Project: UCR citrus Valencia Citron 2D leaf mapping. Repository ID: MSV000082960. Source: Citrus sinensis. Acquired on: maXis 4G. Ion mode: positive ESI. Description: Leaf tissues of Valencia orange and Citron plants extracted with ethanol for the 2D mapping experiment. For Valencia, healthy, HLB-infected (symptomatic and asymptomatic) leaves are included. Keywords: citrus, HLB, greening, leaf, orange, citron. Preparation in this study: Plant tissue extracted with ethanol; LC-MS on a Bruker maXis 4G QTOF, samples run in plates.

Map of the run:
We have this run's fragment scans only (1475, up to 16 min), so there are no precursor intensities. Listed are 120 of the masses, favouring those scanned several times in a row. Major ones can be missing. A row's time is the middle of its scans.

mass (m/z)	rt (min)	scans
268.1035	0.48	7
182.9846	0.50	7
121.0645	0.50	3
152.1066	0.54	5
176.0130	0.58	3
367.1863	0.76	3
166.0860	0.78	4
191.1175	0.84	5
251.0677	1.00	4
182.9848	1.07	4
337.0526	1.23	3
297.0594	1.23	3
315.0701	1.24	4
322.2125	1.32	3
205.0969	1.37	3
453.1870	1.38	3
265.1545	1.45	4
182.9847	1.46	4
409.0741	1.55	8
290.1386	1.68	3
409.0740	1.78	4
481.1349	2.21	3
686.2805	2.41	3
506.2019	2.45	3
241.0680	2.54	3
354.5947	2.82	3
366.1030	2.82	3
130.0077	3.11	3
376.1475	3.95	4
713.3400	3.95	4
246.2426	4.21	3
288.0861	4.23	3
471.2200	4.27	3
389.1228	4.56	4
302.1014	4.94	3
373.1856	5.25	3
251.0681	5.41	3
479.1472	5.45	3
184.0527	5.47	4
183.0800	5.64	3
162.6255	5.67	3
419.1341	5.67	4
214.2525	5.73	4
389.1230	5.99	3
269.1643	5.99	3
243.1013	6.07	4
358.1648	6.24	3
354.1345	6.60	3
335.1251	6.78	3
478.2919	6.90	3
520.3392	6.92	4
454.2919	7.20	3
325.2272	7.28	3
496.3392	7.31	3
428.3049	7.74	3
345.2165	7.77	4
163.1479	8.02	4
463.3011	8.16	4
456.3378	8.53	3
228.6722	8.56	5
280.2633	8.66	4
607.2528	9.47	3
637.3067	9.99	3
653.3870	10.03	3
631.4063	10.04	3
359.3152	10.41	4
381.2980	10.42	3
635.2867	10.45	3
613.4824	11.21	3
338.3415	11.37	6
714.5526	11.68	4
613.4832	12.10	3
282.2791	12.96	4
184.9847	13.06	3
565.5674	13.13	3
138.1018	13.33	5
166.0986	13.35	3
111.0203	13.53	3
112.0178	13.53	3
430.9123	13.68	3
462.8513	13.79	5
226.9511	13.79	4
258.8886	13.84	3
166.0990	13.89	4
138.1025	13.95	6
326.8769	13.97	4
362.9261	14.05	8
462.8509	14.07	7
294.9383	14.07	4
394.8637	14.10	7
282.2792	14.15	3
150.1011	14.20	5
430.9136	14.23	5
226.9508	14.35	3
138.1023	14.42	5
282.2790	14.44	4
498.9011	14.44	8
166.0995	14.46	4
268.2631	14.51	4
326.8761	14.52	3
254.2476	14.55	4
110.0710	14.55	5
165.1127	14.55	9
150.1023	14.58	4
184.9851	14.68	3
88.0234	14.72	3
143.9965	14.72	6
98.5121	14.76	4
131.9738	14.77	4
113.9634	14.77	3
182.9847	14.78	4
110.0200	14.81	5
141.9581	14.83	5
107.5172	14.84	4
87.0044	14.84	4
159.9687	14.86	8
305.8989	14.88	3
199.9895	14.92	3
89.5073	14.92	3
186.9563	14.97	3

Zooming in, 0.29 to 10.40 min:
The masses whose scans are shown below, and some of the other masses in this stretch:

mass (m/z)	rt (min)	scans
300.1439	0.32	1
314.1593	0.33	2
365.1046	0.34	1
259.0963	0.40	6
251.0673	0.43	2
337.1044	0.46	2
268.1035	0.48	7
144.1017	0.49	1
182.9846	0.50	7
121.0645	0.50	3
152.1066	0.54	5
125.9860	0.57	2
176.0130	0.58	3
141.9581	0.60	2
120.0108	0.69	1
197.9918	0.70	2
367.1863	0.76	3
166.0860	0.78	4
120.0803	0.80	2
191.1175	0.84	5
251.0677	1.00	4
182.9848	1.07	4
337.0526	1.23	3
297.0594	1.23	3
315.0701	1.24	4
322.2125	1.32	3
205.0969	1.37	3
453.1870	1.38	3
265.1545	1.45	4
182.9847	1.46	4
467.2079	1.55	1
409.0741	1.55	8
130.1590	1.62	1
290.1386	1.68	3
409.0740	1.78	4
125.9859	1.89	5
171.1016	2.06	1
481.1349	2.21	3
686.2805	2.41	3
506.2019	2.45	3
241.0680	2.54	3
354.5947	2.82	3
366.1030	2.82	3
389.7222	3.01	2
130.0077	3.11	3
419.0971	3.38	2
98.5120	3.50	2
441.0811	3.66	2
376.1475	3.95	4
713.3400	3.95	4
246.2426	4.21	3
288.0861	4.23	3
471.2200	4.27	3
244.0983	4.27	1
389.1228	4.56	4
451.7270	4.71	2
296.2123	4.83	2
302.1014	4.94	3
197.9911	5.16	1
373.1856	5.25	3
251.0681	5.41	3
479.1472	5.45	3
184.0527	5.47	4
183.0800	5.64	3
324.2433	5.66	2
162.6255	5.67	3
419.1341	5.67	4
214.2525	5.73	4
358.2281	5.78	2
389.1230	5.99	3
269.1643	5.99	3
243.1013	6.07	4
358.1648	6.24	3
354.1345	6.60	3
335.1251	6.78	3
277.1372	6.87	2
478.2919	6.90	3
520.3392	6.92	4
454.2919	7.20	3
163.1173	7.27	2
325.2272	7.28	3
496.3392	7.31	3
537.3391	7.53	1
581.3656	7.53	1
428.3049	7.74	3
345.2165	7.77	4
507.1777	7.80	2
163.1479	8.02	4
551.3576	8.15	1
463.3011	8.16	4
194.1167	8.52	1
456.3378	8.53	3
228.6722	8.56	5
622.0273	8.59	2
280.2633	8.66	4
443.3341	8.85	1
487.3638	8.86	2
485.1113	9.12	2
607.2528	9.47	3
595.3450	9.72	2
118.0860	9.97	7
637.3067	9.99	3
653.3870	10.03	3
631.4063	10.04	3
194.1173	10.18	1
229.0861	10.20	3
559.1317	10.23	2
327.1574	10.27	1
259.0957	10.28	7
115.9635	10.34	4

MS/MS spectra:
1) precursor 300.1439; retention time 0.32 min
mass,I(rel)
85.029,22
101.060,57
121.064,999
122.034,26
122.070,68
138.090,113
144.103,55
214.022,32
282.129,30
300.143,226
Ion formula C14H22NO6+; adduct and structure open. This scan alone may not settle the call. (p = 0.91)

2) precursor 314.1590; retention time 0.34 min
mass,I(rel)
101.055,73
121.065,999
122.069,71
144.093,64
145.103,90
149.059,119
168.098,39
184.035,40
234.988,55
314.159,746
Ion formula C15H24NO6+; adduct and structure open. This scan alone may not settle the call. (p = 0.95)

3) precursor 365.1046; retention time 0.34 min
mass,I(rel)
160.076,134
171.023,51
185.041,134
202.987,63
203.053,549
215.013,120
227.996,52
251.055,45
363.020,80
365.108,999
Tentative composition C12H22NaO11+. (p = 0.87) Likely class: Organooxygen compounds.

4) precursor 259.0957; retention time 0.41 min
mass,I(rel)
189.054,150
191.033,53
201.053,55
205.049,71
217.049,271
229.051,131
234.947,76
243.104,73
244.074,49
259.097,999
Assigned product ions: 229.051 C13H9O4+, 217.049 C12H9O4+, 189.054 C11H9O3+. Ion C15H15O4+, likely [M+H]+ of C15H14O4; structure open. (p = 0.86).
Chance of each structure:
- Ptaeroxylin, CC1=CCc2c(cc3oc(C)cc(=O)c3c2O)OC1 as [M+H]+ 0.31
- 5-De-O-methyltoddanol, C=C(C)C(O)Cc1c(OC)cc2oc(=O)ccc2c1O as [M+H-H2O]+ 0.03
- other 0.66

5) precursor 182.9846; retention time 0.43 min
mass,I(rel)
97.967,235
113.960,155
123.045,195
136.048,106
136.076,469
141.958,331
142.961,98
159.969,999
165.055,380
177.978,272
Reads as inorganic or metal-containing ion. (p = 0.80)

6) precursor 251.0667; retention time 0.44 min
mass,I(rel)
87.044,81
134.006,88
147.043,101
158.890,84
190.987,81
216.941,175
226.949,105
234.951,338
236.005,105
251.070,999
Ion formula C14H12NaO3+; adduct and structure open. This ion alone may not settle the call.

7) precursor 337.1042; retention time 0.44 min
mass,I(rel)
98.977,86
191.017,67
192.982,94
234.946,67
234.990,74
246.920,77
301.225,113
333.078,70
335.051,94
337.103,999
Tentative composition C16H21N2O2S2+. This scan alone may not settle the call.

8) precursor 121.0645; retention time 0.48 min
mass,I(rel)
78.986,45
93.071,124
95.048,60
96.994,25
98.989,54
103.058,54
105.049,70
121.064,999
Ion formula C8H9O+; adduct and structure open. This scan alone may not settle the call.

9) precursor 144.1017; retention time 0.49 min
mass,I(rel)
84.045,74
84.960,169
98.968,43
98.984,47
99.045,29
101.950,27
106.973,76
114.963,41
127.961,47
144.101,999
Assigned product ions: 99.045 C5H7O2+, 84.045 C4H6NO+. Tentative composition C7H14NO2+.

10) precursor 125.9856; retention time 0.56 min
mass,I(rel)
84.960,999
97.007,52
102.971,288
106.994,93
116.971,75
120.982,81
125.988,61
Reads as calcium adduct ion (CaC3H4NO2+). This scan alone may not settle the call. (p = 0.86)

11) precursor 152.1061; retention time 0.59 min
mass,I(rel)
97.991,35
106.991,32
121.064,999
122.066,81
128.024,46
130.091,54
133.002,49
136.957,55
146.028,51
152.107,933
Ion formula C9H14NO+; adduct and structure open. This scan alone may not settle the call. (p = 0.98)

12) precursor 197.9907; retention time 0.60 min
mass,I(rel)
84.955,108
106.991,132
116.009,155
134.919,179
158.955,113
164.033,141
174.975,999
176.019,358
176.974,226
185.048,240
Reads as inorganic or metal-containing ion. This scan alone may not settle the call. (p = 0.74)

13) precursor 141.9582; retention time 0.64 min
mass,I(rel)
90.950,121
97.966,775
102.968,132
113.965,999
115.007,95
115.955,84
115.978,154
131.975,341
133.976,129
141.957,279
Reads as inorganic or metal-containing ion. (p = 0.80)

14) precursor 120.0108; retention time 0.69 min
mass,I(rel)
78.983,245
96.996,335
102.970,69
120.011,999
Tentative composition C3H6NO2S+. This scan alone may not settle the call.

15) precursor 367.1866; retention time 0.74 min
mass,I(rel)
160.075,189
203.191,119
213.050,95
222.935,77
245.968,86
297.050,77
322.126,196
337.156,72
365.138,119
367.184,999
Ion formula C18H27N2O6+; adduct and structure open. This scan alone may not settle the call.

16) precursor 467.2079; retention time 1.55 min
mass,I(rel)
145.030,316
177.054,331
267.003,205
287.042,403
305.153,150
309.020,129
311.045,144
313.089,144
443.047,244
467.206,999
Ion formula C18H36NaO12+; adduct and structure open. This ion alone may not settle the call.

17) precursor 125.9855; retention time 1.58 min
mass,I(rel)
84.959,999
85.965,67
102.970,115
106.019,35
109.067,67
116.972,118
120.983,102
Reads as calcium adduct ion (CaC3H4NO2+). (p = 0.65)

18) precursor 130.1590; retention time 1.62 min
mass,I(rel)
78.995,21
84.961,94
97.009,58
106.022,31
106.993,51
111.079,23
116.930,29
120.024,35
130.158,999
Tentative composition C8H20N+.

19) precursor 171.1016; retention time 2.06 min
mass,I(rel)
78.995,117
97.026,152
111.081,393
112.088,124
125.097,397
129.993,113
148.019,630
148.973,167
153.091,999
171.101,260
Ion C9H15O3+, likely [M+H]+ of C9H14O3; structure open. This scan alone may not settle the call. (p = 0.81)

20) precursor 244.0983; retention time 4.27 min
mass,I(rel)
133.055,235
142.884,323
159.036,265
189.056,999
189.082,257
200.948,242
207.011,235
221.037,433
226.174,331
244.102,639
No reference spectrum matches. Formula: undetermined.

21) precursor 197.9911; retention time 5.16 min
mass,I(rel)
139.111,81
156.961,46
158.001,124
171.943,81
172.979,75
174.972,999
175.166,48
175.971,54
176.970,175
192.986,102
Reads as inorganic or metal-containing ion. (p = 0.80)

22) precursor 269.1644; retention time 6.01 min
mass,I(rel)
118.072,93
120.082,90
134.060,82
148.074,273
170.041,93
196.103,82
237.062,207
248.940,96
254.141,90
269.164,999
Assigned ions: 148.074 C9H10NO+, 120.082 C8H10N+. Ion C17H21N2O+, likely [M+H]+ of C17H20N2O; structure open.

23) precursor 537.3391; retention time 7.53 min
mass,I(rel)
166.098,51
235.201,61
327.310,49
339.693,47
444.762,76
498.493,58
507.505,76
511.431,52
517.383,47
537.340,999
Tentative composition C28H50NaO8+. This ion alone may not settle the call.

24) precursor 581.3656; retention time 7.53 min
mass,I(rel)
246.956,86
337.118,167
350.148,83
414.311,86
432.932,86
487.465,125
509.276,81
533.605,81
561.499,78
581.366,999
Tentative composition C30H54NaO9+. This ion alone may not settle the call.

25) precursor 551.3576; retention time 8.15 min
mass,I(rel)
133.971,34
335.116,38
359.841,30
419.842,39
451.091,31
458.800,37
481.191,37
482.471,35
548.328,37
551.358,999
Tentative composition C29H52NaO8+. This ion alone may not settle the call.

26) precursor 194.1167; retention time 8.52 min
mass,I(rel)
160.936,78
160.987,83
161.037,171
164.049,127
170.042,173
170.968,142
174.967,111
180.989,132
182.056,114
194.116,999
Tentative composition C11H16NO2+. This scan alone may not settle the call.

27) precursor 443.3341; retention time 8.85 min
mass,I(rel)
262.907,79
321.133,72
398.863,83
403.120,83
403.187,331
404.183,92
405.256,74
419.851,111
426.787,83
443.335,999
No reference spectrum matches. Formula: undetermined.

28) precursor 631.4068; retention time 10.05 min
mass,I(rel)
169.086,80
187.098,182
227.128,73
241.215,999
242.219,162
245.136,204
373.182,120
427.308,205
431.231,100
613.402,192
Ion C33H59O11+, likely [M+H]+ of C33H58O11; structure open. This ion alone may not settle the call. (p = 0.84)

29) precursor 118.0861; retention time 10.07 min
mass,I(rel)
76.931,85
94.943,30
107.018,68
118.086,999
Ion formula C5H12NO2+; adduct and structure open.

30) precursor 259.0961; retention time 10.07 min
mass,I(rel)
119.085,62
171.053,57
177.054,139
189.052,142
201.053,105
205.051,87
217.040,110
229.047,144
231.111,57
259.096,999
Tentative composition C15H15O4+.

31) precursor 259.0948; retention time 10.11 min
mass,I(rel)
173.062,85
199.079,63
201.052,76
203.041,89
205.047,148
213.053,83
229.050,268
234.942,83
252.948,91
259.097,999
Ion formula C15H15O4+; adduct and structure open. This scan alone may not settle the call.

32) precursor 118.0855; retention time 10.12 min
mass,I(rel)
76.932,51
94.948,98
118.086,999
Ion formula C5H12NO2+; adduct and structure open. This scan alone may not settle the call.

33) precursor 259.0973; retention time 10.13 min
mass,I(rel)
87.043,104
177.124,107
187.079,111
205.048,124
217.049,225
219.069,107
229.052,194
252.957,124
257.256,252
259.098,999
Ion formula C15H15O4+; adduct and structure open. This scan alone may not settle the call.

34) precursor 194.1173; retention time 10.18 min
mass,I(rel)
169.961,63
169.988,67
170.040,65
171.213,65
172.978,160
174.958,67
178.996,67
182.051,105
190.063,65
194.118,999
Tentative composition C11H16NO2+.

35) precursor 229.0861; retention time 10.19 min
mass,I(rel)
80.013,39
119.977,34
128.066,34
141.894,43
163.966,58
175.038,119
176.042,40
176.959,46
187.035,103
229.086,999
Tentative composition C14H13O3+.

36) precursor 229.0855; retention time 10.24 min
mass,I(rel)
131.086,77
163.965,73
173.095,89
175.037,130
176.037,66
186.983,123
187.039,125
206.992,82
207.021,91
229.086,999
Tentative composition C14H13O3+.

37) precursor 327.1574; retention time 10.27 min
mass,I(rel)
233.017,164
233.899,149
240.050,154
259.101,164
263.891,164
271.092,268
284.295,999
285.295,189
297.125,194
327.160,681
Ion formula C20H23O4+; adduct and structure open. This scan alone may not settle the call. Some main peaks are unassigned, so the spectrum may be mixed.

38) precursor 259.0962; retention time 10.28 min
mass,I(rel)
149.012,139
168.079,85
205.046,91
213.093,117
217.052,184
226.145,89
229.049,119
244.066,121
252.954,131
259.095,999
Tentative composition C15H15O4+.

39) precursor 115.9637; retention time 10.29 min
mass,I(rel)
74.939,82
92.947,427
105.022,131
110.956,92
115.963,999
Reads as inorganic or metal-containing ion. This scan alone may not settle the call. (p = 0.78)

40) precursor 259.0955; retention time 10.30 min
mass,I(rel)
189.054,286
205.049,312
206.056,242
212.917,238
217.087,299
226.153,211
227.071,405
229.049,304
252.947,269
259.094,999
Fragments: 229.049 C13H9O4+, 227.071 C14H11O3+, 217.087 C13H13O3+, 205.049 C11H9O4+, 189.054 C11H9O3+. Tentative composition C15H15O4+.

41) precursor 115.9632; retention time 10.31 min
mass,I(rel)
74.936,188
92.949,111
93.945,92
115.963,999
Reads as inorganic or metal-containing ion. This scan alone may not settle the call. (p = 0.77)

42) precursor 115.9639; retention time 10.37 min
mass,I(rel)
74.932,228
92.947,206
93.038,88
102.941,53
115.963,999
Reads as inorganic or metal-containing ion. This scan alone may not settle the call. (p = 0.77)

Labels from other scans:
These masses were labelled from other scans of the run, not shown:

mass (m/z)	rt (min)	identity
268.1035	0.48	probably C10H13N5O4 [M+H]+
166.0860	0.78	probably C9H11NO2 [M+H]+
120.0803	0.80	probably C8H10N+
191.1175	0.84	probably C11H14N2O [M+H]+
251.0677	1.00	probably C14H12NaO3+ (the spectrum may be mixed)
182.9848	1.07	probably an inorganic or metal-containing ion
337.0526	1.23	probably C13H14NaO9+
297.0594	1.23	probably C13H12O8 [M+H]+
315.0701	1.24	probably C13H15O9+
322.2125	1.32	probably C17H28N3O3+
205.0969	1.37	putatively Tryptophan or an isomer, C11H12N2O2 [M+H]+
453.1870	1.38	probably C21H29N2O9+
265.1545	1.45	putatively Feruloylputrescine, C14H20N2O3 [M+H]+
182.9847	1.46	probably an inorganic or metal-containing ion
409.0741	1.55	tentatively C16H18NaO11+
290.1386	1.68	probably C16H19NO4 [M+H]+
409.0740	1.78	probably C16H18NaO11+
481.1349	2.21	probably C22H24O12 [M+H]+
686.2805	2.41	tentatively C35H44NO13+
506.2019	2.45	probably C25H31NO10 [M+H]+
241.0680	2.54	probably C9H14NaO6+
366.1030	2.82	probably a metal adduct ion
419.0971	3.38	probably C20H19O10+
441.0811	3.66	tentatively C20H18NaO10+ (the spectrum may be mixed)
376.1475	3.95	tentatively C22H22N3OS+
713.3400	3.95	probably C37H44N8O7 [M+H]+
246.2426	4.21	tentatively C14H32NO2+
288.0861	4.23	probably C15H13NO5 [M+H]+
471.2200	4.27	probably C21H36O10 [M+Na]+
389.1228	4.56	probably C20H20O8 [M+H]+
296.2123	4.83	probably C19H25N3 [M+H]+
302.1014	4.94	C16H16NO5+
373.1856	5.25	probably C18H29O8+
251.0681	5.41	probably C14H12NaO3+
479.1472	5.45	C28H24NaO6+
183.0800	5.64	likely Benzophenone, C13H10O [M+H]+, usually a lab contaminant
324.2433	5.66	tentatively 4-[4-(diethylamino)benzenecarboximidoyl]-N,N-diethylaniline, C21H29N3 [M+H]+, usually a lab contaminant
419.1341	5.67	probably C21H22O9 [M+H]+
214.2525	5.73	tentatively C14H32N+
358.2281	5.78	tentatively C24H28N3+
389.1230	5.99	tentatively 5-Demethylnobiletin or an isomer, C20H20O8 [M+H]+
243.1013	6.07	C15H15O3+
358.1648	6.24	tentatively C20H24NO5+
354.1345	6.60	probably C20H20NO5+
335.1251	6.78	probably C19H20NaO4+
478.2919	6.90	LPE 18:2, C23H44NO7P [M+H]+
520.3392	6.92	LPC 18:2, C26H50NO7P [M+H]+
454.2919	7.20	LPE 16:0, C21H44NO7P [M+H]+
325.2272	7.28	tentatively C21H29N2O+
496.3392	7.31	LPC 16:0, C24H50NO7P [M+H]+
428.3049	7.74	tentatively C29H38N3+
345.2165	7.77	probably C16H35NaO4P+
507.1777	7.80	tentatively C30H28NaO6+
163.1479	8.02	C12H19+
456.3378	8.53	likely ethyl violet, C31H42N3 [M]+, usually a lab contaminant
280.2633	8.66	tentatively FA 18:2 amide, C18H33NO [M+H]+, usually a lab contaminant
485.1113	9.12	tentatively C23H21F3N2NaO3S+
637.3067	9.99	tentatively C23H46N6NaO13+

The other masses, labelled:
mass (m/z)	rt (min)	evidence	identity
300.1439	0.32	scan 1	probably C14H22NO6+
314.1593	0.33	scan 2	probably C15H24NO6+
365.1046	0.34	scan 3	tentatively C12H22NaO11+
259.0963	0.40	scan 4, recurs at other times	probably C15H14O4 [M+H]+ (perhaps background, or a peak's tail)
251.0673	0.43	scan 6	probably C14H12NaO3+
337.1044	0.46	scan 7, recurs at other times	tentatively C16H21N2O2S2+ (perhaps background, or a peak's tail)
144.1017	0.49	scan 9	tentatively C7H14NO2+
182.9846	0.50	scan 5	probably an inorganic or metal-containing ion
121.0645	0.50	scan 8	probably C8H9O+
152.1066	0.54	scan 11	probably C9H14NO+
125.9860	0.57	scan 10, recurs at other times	probably a calcium adduct ion (perhaps background, or a peak's tail)
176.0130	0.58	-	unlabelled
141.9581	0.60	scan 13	probably an inorganic or metal-containing ion
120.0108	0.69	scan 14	tentatively C3H6NO2S+
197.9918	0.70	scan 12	probably an inorganic or metal-containing ion
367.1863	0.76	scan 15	probably C18H27N2O6+
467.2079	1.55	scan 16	probably C18H36NaO12+
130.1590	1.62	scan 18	tentatively C8H20N+
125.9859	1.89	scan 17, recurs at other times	probably a calcium adduct ion (perhaps background, or a peak's tail)
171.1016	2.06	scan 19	probably C9H14O3 [M+H]+
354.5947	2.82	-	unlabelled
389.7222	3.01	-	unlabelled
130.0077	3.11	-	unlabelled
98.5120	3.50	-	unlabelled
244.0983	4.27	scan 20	unlabelled
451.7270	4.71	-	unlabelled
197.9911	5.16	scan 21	probably an inorganic or metal-containing ion
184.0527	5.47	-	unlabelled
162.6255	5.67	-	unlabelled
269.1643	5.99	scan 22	probably C17H20N2O [M+H]+
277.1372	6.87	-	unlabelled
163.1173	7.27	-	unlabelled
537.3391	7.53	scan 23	tentatively C28H50NaO8+
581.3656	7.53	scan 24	tentatively C30H54NaO9+
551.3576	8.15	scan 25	tentatively C29H52NaO8+
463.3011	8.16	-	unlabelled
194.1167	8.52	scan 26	tentatively C11H16NO2+
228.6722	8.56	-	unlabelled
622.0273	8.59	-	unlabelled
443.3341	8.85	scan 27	unlabelled
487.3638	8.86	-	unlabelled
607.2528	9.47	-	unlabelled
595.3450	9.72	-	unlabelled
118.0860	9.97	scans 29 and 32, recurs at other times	probably C5H12NO2+ (perhaps background, or a peak's tail)
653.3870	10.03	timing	probably [M+Na]+ of the molecule that gives 631.4063 (C33H58O11)
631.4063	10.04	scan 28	probably C33H58O11 [M+H]+
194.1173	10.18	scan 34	tentatively C11H16NO2+
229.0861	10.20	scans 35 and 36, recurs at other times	tentatively C14H13O3+ (perhaps background, or a peak's tail)
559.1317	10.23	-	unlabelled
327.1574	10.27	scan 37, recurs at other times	probably C20H23O4+ (the spectrum may be mixed) (perhaps background, or a peak's tail)
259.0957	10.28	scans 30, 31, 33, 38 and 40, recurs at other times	tentatively C15H15O4+ (perhaps background, or a peak's tail)
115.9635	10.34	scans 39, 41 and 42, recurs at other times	probably an inorganic or metal-containing ion (perhaps background, or a peak's tail)

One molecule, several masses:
- At 10.04 min, 2 masses probably come from one molecule, C33H58O11: 631.4063 [M+H]+ and 653.3870 [M+Na]+.